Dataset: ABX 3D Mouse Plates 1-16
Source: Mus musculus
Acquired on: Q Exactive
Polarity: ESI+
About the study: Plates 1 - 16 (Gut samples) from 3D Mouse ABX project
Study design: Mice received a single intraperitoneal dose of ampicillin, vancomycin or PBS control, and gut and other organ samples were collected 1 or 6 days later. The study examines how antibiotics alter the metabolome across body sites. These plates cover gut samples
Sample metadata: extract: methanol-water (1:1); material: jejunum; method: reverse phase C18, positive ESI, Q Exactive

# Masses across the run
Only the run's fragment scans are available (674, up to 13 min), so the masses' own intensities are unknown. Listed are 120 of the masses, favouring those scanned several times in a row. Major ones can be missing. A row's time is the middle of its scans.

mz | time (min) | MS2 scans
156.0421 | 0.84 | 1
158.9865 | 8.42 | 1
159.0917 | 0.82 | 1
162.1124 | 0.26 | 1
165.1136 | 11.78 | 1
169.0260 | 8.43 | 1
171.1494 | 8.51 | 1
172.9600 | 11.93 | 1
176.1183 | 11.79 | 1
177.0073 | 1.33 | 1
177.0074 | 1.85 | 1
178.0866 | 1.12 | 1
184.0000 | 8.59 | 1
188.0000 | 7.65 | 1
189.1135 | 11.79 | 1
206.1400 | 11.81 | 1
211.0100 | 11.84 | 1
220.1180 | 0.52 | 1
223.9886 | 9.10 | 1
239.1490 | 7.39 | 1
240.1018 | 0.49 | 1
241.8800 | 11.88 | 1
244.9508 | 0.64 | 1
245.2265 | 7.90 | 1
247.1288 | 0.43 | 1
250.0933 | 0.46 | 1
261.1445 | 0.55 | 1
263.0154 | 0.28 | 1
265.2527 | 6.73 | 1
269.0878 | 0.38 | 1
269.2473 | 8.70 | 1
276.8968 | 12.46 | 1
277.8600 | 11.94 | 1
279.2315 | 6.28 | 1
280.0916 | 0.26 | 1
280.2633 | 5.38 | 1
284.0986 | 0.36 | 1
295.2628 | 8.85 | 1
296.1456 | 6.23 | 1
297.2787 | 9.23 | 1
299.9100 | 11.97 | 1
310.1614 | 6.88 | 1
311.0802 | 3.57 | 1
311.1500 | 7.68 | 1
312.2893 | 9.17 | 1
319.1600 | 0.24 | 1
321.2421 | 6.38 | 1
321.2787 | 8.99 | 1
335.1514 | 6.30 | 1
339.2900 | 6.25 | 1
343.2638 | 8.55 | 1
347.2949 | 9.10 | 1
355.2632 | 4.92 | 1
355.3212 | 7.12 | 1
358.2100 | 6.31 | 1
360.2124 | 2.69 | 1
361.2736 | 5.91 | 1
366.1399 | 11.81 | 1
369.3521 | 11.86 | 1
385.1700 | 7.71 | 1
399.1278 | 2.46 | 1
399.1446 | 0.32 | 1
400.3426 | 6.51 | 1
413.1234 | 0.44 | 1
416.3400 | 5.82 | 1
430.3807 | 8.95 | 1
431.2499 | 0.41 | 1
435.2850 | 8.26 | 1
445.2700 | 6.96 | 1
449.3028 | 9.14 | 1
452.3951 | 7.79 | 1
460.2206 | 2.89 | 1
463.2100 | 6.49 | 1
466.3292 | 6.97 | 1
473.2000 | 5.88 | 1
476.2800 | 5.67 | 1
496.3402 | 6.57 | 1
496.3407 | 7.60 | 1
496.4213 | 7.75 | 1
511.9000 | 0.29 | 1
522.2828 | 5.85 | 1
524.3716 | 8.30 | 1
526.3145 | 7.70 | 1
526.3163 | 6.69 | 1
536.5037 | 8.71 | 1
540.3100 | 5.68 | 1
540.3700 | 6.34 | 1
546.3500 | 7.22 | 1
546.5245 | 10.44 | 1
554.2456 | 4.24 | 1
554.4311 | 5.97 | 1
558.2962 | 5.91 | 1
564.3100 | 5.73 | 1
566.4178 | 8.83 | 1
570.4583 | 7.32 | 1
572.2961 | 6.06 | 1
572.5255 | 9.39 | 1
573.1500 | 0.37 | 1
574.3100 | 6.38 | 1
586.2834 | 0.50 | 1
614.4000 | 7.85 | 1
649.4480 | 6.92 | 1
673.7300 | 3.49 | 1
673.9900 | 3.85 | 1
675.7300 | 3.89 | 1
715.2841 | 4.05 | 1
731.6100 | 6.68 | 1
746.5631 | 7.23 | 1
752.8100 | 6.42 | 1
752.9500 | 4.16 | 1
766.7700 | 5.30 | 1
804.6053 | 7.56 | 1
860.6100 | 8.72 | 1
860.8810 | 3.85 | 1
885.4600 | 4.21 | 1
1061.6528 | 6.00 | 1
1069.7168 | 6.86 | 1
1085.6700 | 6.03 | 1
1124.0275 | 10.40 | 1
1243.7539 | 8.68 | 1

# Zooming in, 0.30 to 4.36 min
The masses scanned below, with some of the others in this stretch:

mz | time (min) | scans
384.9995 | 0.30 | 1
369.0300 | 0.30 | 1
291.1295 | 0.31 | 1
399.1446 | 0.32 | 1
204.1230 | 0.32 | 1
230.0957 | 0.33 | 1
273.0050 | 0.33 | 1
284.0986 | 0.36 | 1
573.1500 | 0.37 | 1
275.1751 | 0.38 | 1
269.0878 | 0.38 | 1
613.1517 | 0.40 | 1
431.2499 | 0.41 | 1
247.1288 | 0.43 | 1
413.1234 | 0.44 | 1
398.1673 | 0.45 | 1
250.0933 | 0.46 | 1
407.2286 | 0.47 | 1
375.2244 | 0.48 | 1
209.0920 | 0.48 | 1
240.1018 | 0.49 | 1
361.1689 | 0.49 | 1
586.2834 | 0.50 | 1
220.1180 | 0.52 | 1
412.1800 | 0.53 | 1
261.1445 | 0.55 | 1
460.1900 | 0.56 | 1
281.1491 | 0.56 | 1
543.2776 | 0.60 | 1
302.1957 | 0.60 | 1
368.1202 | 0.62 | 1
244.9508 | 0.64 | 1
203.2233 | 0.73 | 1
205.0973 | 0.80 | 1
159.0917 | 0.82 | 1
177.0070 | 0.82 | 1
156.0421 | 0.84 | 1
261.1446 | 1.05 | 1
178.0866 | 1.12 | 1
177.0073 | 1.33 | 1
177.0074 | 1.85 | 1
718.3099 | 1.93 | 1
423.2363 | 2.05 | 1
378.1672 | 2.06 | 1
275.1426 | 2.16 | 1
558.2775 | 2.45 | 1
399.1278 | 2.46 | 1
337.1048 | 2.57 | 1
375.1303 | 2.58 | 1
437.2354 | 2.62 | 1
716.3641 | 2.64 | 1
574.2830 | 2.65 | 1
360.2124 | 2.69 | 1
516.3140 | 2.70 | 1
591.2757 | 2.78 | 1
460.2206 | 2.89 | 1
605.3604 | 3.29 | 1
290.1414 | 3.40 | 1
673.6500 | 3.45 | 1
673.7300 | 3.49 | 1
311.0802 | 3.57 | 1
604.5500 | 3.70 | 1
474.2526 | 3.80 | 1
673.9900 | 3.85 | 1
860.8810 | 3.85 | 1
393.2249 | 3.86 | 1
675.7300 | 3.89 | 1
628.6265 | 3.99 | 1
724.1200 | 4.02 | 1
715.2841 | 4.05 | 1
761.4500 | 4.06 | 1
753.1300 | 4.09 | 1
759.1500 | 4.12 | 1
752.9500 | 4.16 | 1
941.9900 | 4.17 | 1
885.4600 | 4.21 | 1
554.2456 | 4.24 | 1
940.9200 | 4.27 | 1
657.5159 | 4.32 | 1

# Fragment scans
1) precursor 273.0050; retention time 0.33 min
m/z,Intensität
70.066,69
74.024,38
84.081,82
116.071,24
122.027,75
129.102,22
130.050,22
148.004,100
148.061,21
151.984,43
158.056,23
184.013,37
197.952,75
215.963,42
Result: By mass alone: 70.066 C4H8N+.

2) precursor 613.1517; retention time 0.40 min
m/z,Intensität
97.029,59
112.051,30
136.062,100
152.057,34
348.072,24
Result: Ion C20H26N10O11P+, likely [M+H]+ of C20H25N10O11P; structure open.
Annotated peaks:
m/z 97.029 C5H5O2+
m/z 112.051 C4H6N3O+
m/z 136.062 C5H6N5+
m/z 152.057 C5H6N5O+
Structure candidates for C20H25N10O11P [M+H]+, most likely first:
Nc1nc2c(ncn2C2OC(CO)C(OP(=O)(O)OCC3OC(n4cnc5c(N)ncnc54)C(O)C3O)C2O)c(=O)[nH]1: 14%
Nc1nc2c(ncn2C2OC(CO)C(O)C2OP(=O)(O)OCC2OC(n3cnc4c(N)ncnc43)C(O)C2O)c(=O)[nH]1: 10%
Nc1nc2c(ncn2C2OC(COP(=O)(O)OC3C(CO)OC(n4cnc5c(N)ncnc54)C3O)C(O)C2O)c(=O)[nH]1: 8%
not listed: 68%

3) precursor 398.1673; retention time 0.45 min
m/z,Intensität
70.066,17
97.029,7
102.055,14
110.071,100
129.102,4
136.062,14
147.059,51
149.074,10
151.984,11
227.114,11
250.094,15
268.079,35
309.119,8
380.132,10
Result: By mass alone: 136.062 C5H6N5+, 110.071 C5H8N3+, 102.055 C4H8NO2+, 97.029 C5H5O2+, 70.066 C4H8N+.

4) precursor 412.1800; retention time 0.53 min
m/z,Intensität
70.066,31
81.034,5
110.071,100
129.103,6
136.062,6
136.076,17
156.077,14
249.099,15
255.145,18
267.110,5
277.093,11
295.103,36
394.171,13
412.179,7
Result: By mass alone: 156.077 C6H10N3O2+, 136.076 C8H10NO+, 136.062 C5H6N5+, 129.103 C6H13N2O+, 110.071 C5H8N3+, 70.066 C4H8N+. Ranked ion formulas (unconfirmed): C15H27N5NaO7+ 0.31.

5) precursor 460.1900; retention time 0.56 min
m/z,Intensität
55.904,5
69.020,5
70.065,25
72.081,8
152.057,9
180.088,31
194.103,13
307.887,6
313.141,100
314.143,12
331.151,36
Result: By mass alone: 72.081 C4H10N+, 70.065 C4H8N+.

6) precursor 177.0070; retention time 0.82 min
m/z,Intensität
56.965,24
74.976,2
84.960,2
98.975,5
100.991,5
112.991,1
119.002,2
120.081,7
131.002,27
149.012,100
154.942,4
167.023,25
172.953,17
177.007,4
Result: Reads as metal adduct ion.

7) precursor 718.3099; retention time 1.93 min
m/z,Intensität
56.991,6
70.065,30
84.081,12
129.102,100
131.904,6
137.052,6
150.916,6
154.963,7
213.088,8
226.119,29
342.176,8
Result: Best ion formula, uncertain: C29H48N7O12S+.
Annotated peaks:
m/z 70.065 C4H8N+
m/z 84.081 C5H10N+
m/z 129.102 C6H13N2O+
m/z 213.088 C10H9N6+
m/z 226.119 C10H16N3O3+

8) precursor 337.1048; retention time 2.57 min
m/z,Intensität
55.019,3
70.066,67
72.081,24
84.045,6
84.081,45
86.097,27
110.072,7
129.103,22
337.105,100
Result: By mass alone: 129.103 C6H13N2O+, 110.072 C5H8N3+, 86.097 C5H12N+, 84.081 C5H10N+, 84.045 C4H6NO+, 72.081 C4H10N+, 70.066 C4H8N+. Ranked ion formulas (unconfirmed): C16H13N6O3+ 0.27.

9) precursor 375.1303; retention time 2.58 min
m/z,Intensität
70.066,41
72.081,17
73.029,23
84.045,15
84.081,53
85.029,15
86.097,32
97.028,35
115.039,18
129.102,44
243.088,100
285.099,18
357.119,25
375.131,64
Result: Best ion formula, uncertain: C17H19N4O6+. Class: Pteridines and derivatives.
Annotated peaks:
m/z 70.066 C4H8N+
m/z 72.081 C4H10N+
m/z 73.029 C3H5O2+
m/z 84.045 C4H6NO+
m/z 84.081 C5H10N+
m/z 85.029 C4H5O2+
m/z 86.097 C5H12N+
m/z 97.028 C5H5O2+
m/z 115.039 C5H7O3+
m/z 129.102 C6H13N2O+
m/z 243.088 C12H11N4O2+
m/z 285.099 C14H13N4O3+ (C3H6O3 lost)
m/z 357.119 C17H17N4O5+ (H2O lost)
m/z 375.131 C17H19N4O6+ precursor
Structure candidates for C17H18N4O6 [M+H]+, most likely first:
Vitamin B2 aldehyde, Cc1cc2nc3c(=O)[nH]c(=O)nc-3n(CC(O)C(O)C(O)C=O)c2cc1C: 27%
Cc1cc2nc3c(=O)[nH]c(=O)nc-3n(CC3OC(O)C(O)C3O)c2cc1C: 9%
not listed: 64%

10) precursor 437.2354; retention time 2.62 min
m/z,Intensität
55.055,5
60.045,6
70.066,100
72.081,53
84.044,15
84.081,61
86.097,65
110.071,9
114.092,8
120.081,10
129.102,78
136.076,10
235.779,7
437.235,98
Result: By mass alone: 136.076 C8H10NO+, 129.102 C6H13N2O+, 120.081 C8H10N+, 114.092 C6H12NO+, 110.071 C5H8N3+, 86.097 C5H12N+, 84.081 C5H10N+, 84.044 C4H6NO+, 72.081 C4H10N+, 70.066 C4H8N+, 60.045 C2H6NO+, 55.055 C4H7+. Ranked ion formulas (unconfirmed): C27H34ClN2O+ 0.37; C16H33N6O8+ 0.20.

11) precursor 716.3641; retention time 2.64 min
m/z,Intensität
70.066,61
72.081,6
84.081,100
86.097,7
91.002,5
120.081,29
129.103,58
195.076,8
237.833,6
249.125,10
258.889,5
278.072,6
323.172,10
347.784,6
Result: Best ion formula, uncertain: C34H50N7O10+.
Annotated peaks:
m/z 70.066 C4H8N+
m/z 72.081 C4H10N+
m/z 84.081 C5H10N+
m/z 86.097 C5H12N+
m/z 120.081 C8H10N+
m/z 129.103 C6H13N2O+
m/z 195.076 C9H11N2O3+

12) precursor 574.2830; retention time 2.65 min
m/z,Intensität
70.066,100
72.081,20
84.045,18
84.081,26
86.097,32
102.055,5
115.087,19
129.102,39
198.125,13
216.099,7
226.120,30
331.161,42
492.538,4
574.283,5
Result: Ion C23H40N7O10+, likely [M+H]+ of C23H39N7O10; structure open.
Annotated peaks:
m/z 70.066 C4H8N+
m/z 72.081 C4H10N+
m/z 84.045 C4H6NO+
m/z 84.081 C5H10N+
m/z 86.097 C5H12N+
m/z 102.055 C4H8NO2+
m/z 115.087 C5H11N2O+
m/z 129.102 C6H13N2O+
m/z 198.125 C9H16N3O2+
m/z 226.120 C10H16N3O3+
m/z 574.283 C23H40N7O10+ precursor

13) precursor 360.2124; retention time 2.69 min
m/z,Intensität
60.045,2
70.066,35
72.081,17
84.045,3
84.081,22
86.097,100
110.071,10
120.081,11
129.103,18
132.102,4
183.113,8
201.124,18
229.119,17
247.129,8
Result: Ion C16H30N3O6+, likely [M+H]+ of C16H29N3O6; structure open.
Annotated peaks:
m/z 70.066 C4H8N+
m/z 72.081 C4H10N+
m/z 84.081 C5H10N+
m/z 86.097 C5H12N+
m/z 110.071 C5H8N3+
m/z 120.081 C8H10N+
m/z 129.103 C6H13N2O+
m/z 183.113 C9H15N2O2+
m/z 201.124 C9H17N2O3+
m/z 229.119 C10H17N2O4+
m/z 247.129 C10H19N2O5+
Structure candidates for C16H29N3O6 [M+H]+, most likely first:
Ile-Asp-Ile, CCC(C)C(N)C(=O)NC(CC(=O)O)C(=O)NC(C(=O)O)C(C)CC: 11%
Leu-Asp-Leu, CC(C)CC(N)C(=O)NC(CC(=O)O)C(=O)NC(CC(C)C)C(=O)O: 8%
Leu-Asp-Ile, CCC(C)C(NC(=O)C(CC(=O)O)NC(=O)C(N)CC(C)C)C(=O)O: 7%
Ile-Asp-Leu, CCC(C)C(N)C(=O)NC(CC(=O)O)C(=O)NC(CC(C)C)C(=O)O: 6%
not listed: 68%

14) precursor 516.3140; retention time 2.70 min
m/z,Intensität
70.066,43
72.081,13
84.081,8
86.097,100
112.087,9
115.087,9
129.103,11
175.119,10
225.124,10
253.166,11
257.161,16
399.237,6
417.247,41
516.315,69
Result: Ion C22H42N7O7+, likely [M+H]+ of C22H41N7O7; structure open.
Annotated peaks:
m/z 70.066 C4H8N+
m/z 72.081 C4H10N+
m/z 84.081 C5H10N+
m/z 86.097 C5H12N+
m/z 112.087 C5H10N3+
m/z 115.087 C5H11N2O+
m/z 129.103 C6H13N2O+
m/z 175.119 C6H15N4O2+
m/z 225.124 C11H17N2O3+
m/z 253.166 C12H21N4O2+
m/z 257.161 C11H21N4O3+
m/z 417.247 C17H33N6O6+ (C5H9NO lost)
m/z 516.315 C22H42N7O7+ precursor

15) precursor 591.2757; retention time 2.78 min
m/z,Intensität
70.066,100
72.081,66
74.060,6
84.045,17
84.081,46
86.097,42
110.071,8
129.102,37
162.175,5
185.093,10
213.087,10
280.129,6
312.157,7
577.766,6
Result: Ion C27H39N6O9+, likely [M+H]+ of C27H38N6O9; structure open. A better scan would help confirm this.
Annotated peaks:
m/z 70.066 C4H8N+
m/z 72.081 C4H10N+
m/z 74.060 C3H8NO+
m/z 84.045 C4H6NO+
m/z 84.081 C5H10N+
m/z 86.097 C5H12N+
m/z 110.071 C5H8N3+
m/z 129.102 C6H13N2O+
m/z 213.087 C9H13N2O4+
m/z 280.129 C13H18N3O4+
Structure candidates for C27H38N6O9 [M+H]+, most likely first:
CC(C)C(NC(=O)C1CCCN1C(=O)C(N)CC(=O)O)C(=O)NC(CC(N)=O)C(=O)NC(Cc1ccccc1)C(=O)O (in silico): 15%
not listed: 85%

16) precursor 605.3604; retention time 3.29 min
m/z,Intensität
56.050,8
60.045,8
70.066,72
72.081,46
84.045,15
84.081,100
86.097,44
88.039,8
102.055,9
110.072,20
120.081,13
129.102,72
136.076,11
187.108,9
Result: Best ion formula, uncertain: C28H50N6NaO7+. This ion alone may not settle the call.
Annotated peaks:
m/z 56.050 C3H6N+
m/z 60.045 C2H6NO+
m/z 70.066 C4H8N+
m/z 72.081 C4H10N+
m/z 84.045 C4H6NO+
m/z 84.081 C5H10N+
m/z 86.097 C5H12N+
m/z 88.039 C3H6NO2+
m/z 102.055 C4H8NO2+
m/z 110.072 C5H8N3+
m/z 120.081 C8H10N+
m/z 129.102 C6H13N2O+
m/z 136.076 C8H10NO+
m/z 187.108 C8H15N2O3+

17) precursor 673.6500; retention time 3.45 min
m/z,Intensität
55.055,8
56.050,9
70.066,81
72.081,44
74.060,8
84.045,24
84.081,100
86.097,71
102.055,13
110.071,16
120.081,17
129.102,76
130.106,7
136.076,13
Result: By mass alone: 136.076 C8H10NO+, 129.102 C6H13N2O+, 120.081 C8H10N+, 110.071 C5H8N3+, 102.055 C4H8NO2+, 86.097 C5H12N+, 84.081 C5H10N+, 84.045 C4H6NO+, 74.060 C3H8NO+, 72.081 C4H10N+, 70.066 C4H8N+, 56.050 C3H6N+, 55.055 C4H7+.

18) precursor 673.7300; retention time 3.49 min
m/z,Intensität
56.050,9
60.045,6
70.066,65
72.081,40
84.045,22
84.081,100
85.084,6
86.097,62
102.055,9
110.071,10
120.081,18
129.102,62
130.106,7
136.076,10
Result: By mass alone: 136.076 C8H10NO+, 129.102 C6H13N2O+, 120.081 C8H10N+, 110.071 C5H8N3+, 102.055 C4H8NO2+, 86.097 C5H12N+, 84.081 C5H10N+, 84.045 C4H6NO+, 72.081 C4H10N+, 70.066 C4H8N+, 60.045 C2H6NO+, 56.050 C3H6N+.

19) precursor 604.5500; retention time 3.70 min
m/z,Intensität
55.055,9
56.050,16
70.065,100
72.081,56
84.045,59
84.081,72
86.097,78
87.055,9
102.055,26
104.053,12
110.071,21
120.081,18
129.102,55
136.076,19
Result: By mass alone: 136.076 C8H10NO+, 129.102 C6H13N2O+, 120.081 C8H10N+, 110.071 C5H8N3+, 102.055 C4H8NO2+, 87.055 C3H7N2O+, 86.097 C5H12N+, 84.081 C5H10N+, 84.045 C4H6NO+, 72.081 C4H10N+, 70.065 C4H8N+, 56.050 C3H6N+, 55.055 C4H7+. Ranked ion formulas (unconfirmed): C35H74NO6+ 0.38.

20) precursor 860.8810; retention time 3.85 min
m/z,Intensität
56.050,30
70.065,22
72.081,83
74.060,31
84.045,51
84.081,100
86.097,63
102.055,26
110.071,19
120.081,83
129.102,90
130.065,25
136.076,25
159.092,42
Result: By mass alone: 159.092 C10H11N2+, 136.076 C8H10NO+, 130.065 C9H8N+, 129.102 C6H13N2O+, 120.081 C8H10N+, 110.071 C5H8N3+, 102.055 C4H8NO2+, 86.097 C5H12N+, 84.081 C5H10N+, 84.045 C4H6NO+, 74.060 C3H8NO+, 72.081 C4H10N+, 70.065 C4H8N+, 56.050 C3H6N+.

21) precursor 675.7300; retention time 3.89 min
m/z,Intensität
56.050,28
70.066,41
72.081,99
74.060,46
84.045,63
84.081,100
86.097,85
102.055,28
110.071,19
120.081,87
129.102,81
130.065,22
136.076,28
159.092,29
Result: By mass alone: 159.092 C10H11N2+, 136.076 C8H10NO+, 130.065 C9H8N+, 129.102 C6H13N2O+, 120.081 C8H10N+, 110.071 C5H8N3+, 102.055 C4H8NO2+, 86.097 C5H12N+, 84.081 C5H10N+, 84.045 C4H6NO+, 74.060 C3H8NO+, 72.081 C4H10N+, 70.066 C4H8N+, 56.050 C3H6N+.

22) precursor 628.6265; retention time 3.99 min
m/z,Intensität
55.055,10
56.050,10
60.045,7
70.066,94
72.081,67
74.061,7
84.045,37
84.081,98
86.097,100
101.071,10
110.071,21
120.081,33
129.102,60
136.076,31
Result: By mass alone: 136.076 C8H10NO+, 129.102 C6H13N2O+, 120.081 C8H10N+, 110.071 C5H8N3+, 101.071 C4H9N2O+, 86.097 C5H12N+, 84.081 C5H10N+, 84.045 C4H6NO+, 74.061 C3H8NO+, 72.081 C4H10N+, 70.066 C4H8N+, 60.045 C2H6NO+, 56.050 C3H6N+, 55.055 C4H7+.

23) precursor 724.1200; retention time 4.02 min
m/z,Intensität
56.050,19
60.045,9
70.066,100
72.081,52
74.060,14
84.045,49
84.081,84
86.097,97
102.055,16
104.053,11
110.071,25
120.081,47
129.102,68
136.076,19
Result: By mass alone: 136.076 C8H10NO+, 129.102 C6H13N2O+, 120.081 C8H10N+, 110.071 C5H8N3+, 102.055 C4H8NO2+, 86.097 C5H12N+, 84.081 C5H10N+, 84.045 C4H6NO+, 74.060 C3H8NO+, 72.081 C4H10N+, 70.066 C4H8N+, 60.045 C2H6NO+, 56.050 C3H6N+.

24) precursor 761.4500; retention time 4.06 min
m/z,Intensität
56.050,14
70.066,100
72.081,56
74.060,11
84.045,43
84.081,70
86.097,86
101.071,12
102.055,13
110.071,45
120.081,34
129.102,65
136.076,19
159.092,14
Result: By mass alone: 159.092 C10H11N2+, 136.076 C8H10NO+, 129.102 C6H13N2O+, 120.081 C8H10N+, 110.071 C5H8N3+, 102.055 C4H8NO2+, 101.071 C4H9N2O+, 86.097 C5H12N+, 84.081 C5H10N+, 84.045 C4H6NO+, 74.060 C3H8NO+, 72.081 C4H10N+, 70.066 C4H8N+, 56.050 C3H6N+.

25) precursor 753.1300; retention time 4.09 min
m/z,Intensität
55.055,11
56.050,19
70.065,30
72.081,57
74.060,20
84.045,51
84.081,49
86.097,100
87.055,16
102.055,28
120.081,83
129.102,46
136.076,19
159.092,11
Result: By mass alone: 159.092 C10H11N2+, 136.076 C8H10NO+, 129.102 C6H13N2O+, 120.081 C8H10N+, 102.055 C4H8NO2+, 87.055 C3H7N2O+, 86.097 C5H12N+, 84.081 C5H10N+, 84.045 C4H6NO+, 74.060 C3H8NO+, 72.081 C4H10N+, 70.065 C4H8N+, 56.050 C3H6N+, 55.055 C4H7+.

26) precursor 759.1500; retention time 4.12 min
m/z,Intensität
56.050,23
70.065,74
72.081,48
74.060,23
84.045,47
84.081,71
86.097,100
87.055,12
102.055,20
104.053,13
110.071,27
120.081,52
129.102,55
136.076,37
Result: By mass alone: 136.076 C8H10NO+, 129.102 C6H13N2O+, 120.081 C8H10N+, 110.071 C5H8N3+, 102.055 C4H8NO2+, 87.055 C3H7N2O+, 86.097 C5H12N+, 84.081 C5H10N+, 84.045 C4H6NO+, 74.060 C3H8NO+, 72.081 C4H10N+, 70.065 C4H8N+, 56.050 C3H6N+.

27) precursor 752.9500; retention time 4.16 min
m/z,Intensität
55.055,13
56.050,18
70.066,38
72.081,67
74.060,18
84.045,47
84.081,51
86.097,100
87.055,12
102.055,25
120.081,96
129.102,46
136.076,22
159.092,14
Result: By mass alone: 159.092 C10H11N2+, 136.076 C8H10NO+, 129.102 C6H13N2O+, 120.081 C8H10N+, 102.055 C4H8NO2+, 87.055 C3H7N2O+, 86.097 C5H12N+, 84.081 C5H10N+, 84.045 C4H6NO+, 74.060 C3H8NO+, 72.081 C4H10N+, 70.066 C4H8N+, 56.050 C3H6N+, 55.055 C4H7+.

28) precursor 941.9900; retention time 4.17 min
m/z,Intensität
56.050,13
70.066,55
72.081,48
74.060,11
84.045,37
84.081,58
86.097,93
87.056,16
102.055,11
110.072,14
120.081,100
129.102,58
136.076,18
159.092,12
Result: By mass alone: 159.092 C10H11N2+, 136.076 C8H10NO+, 129.102 C6H13N2O+, 120.081 C8H10N+, 110.072 C5H8N3+, 102.055 C4H8NO2+, 87.056 C3H7N2O+, 86.097 C5H12N+, 84.081 C5H10N+, 84.045 C4H6NO+, 74.060 C3H8NO+, 72.081 C4H10N+, 70.066 C4H8N+, 56.050 C3H6N+.

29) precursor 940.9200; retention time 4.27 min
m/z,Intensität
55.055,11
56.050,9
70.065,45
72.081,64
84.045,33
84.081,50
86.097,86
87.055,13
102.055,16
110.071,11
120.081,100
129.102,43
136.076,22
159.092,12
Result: By mass alone: 159.092 C10H11N2+, 136.076 C8H10NO+, 129.102 C6H13N2O+, 120.081 C8H10N+, 110.071 C5H8N3+, 102.055 C4H8NO2+, 87.055 C3H7N2O+, 86.097 C5H12N+, 84.081 C5H10N+, 84.045 C4H6NO+, 72.081 C4H10N+, 70.065 C4H8N+, 56.050 C3H6N+, 55.055 C4H7+.

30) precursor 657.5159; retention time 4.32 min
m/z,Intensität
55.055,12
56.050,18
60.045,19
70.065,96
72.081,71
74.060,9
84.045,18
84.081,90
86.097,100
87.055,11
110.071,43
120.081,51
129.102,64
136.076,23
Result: By mass alone: 136.076 C8H10NO+, 129.102 C6H13N2O+, 120.081 C8H10N+, 110.071 C5H8N3+, 87.055 C3H7N2O+, 86.097 C5H12N+, 84.081 C5H10N+, 84.045 C4H6NO+, 74.060 C3H8NO+, 72.081 C4H10N+, 70.065 C4H8N+, 60.045 C2H6NO+, 56.050 C3H6N+, 55.055 C4H7+. Ranked ion formulas (unconfirmed): C35H69N4O7+ 0.21.

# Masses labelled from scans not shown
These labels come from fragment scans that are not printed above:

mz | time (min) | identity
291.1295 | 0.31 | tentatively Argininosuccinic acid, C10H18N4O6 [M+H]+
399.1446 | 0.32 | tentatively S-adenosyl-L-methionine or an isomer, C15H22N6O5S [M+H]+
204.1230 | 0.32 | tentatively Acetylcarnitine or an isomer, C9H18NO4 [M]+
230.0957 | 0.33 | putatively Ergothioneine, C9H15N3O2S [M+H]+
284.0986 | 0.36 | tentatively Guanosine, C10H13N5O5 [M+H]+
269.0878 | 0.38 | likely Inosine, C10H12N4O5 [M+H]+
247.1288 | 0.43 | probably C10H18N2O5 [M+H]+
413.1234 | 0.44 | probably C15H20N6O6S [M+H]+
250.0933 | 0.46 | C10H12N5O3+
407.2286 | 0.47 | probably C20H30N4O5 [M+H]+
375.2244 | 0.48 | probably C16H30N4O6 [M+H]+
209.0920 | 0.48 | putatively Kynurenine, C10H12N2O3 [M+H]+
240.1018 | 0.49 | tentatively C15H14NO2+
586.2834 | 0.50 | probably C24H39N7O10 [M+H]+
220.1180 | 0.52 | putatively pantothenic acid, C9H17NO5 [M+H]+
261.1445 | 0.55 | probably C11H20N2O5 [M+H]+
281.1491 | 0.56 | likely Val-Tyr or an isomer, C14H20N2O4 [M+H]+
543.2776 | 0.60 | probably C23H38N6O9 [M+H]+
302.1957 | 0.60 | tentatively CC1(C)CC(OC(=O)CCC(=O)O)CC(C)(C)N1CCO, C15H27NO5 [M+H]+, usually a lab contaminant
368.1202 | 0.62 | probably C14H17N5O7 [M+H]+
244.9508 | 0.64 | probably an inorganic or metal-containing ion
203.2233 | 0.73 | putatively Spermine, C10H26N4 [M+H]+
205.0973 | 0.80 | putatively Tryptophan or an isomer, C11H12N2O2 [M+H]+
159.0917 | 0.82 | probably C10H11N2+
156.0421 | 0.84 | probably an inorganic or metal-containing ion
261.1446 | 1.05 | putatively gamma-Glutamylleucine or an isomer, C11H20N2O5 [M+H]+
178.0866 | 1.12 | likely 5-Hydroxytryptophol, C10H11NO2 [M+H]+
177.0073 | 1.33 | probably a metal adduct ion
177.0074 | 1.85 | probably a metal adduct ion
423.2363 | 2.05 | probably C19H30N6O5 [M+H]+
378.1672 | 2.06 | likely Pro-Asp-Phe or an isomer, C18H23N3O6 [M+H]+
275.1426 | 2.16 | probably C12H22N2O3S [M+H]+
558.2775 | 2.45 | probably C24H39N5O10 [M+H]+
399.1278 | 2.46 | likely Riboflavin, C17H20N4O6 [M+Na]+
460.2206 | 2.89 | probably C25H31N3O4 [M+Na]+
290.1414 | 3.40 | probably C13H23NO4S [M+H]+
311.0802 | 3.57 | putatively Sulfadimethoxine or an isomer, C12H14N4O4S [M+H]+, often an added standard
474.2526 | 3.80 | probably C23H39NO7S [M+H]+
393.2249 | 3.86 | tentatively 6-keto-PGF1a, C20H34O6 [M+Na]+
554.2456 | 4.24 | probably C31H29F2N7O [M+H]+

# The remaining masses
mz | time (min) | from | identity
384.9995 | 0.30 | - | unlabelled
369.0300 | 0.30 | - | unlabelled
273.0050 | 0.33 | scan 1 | unlabelled
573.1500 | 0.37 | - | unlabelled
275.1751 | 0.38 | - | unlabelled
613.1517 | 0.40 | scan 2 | probably C20H25N10O11P [M+H]+
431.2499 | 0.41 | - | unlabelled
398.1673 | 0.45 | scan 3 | unlabelled
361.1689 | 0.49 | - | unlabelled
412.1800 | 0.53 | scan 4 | unlabelled
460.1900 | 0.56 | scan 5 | unlabelled
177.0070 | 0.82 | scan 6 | probably a metal adduct ion
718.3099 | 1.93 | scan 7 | tentatively C29H48N7O12S+
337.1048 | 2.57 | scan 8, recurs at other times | unlabelled (perhaps background, or a peak's tail)
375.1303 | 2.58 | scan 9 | tentatively C17H19N4O6+
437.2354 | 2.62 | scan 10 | unlabelled
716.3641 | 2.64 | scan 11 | tentatively C34H50N7O10+
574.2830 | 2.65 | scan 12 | probably C23H39N7O10 [M+H]+
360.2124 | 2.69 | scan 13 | probably C16H29N3O6 [M+H]+
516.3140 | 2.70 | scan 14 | probably C22H41N7O7 [M+H]+
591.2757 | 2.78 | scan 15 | probably C27H38N6O9 [M+H]+
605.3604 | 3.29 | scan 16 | tentatively C28H50N6NaO7+
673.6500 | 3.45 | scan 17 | unlabelled
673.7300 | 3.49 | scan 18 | unlabelled
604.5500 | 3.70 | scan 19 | unlabelled
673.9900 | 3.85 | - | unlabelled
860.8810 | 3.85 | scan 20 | unlabelled
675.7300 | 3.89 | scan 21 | unlabelled
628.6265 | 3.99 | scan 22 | unlabelled
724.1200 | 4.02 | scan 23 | unlabelled
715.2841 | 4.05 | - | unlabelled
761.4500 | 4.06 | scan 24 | unlabelled
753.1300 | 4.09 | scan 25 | unlabelled
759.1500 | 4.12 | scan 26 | unlabelled
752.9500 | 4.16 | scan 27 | unlabelled
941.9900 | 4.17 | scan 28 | unlabelled
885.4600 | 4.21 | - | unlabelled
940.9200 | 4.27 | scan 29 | unlabelled
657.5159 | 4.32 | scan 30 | unlabelled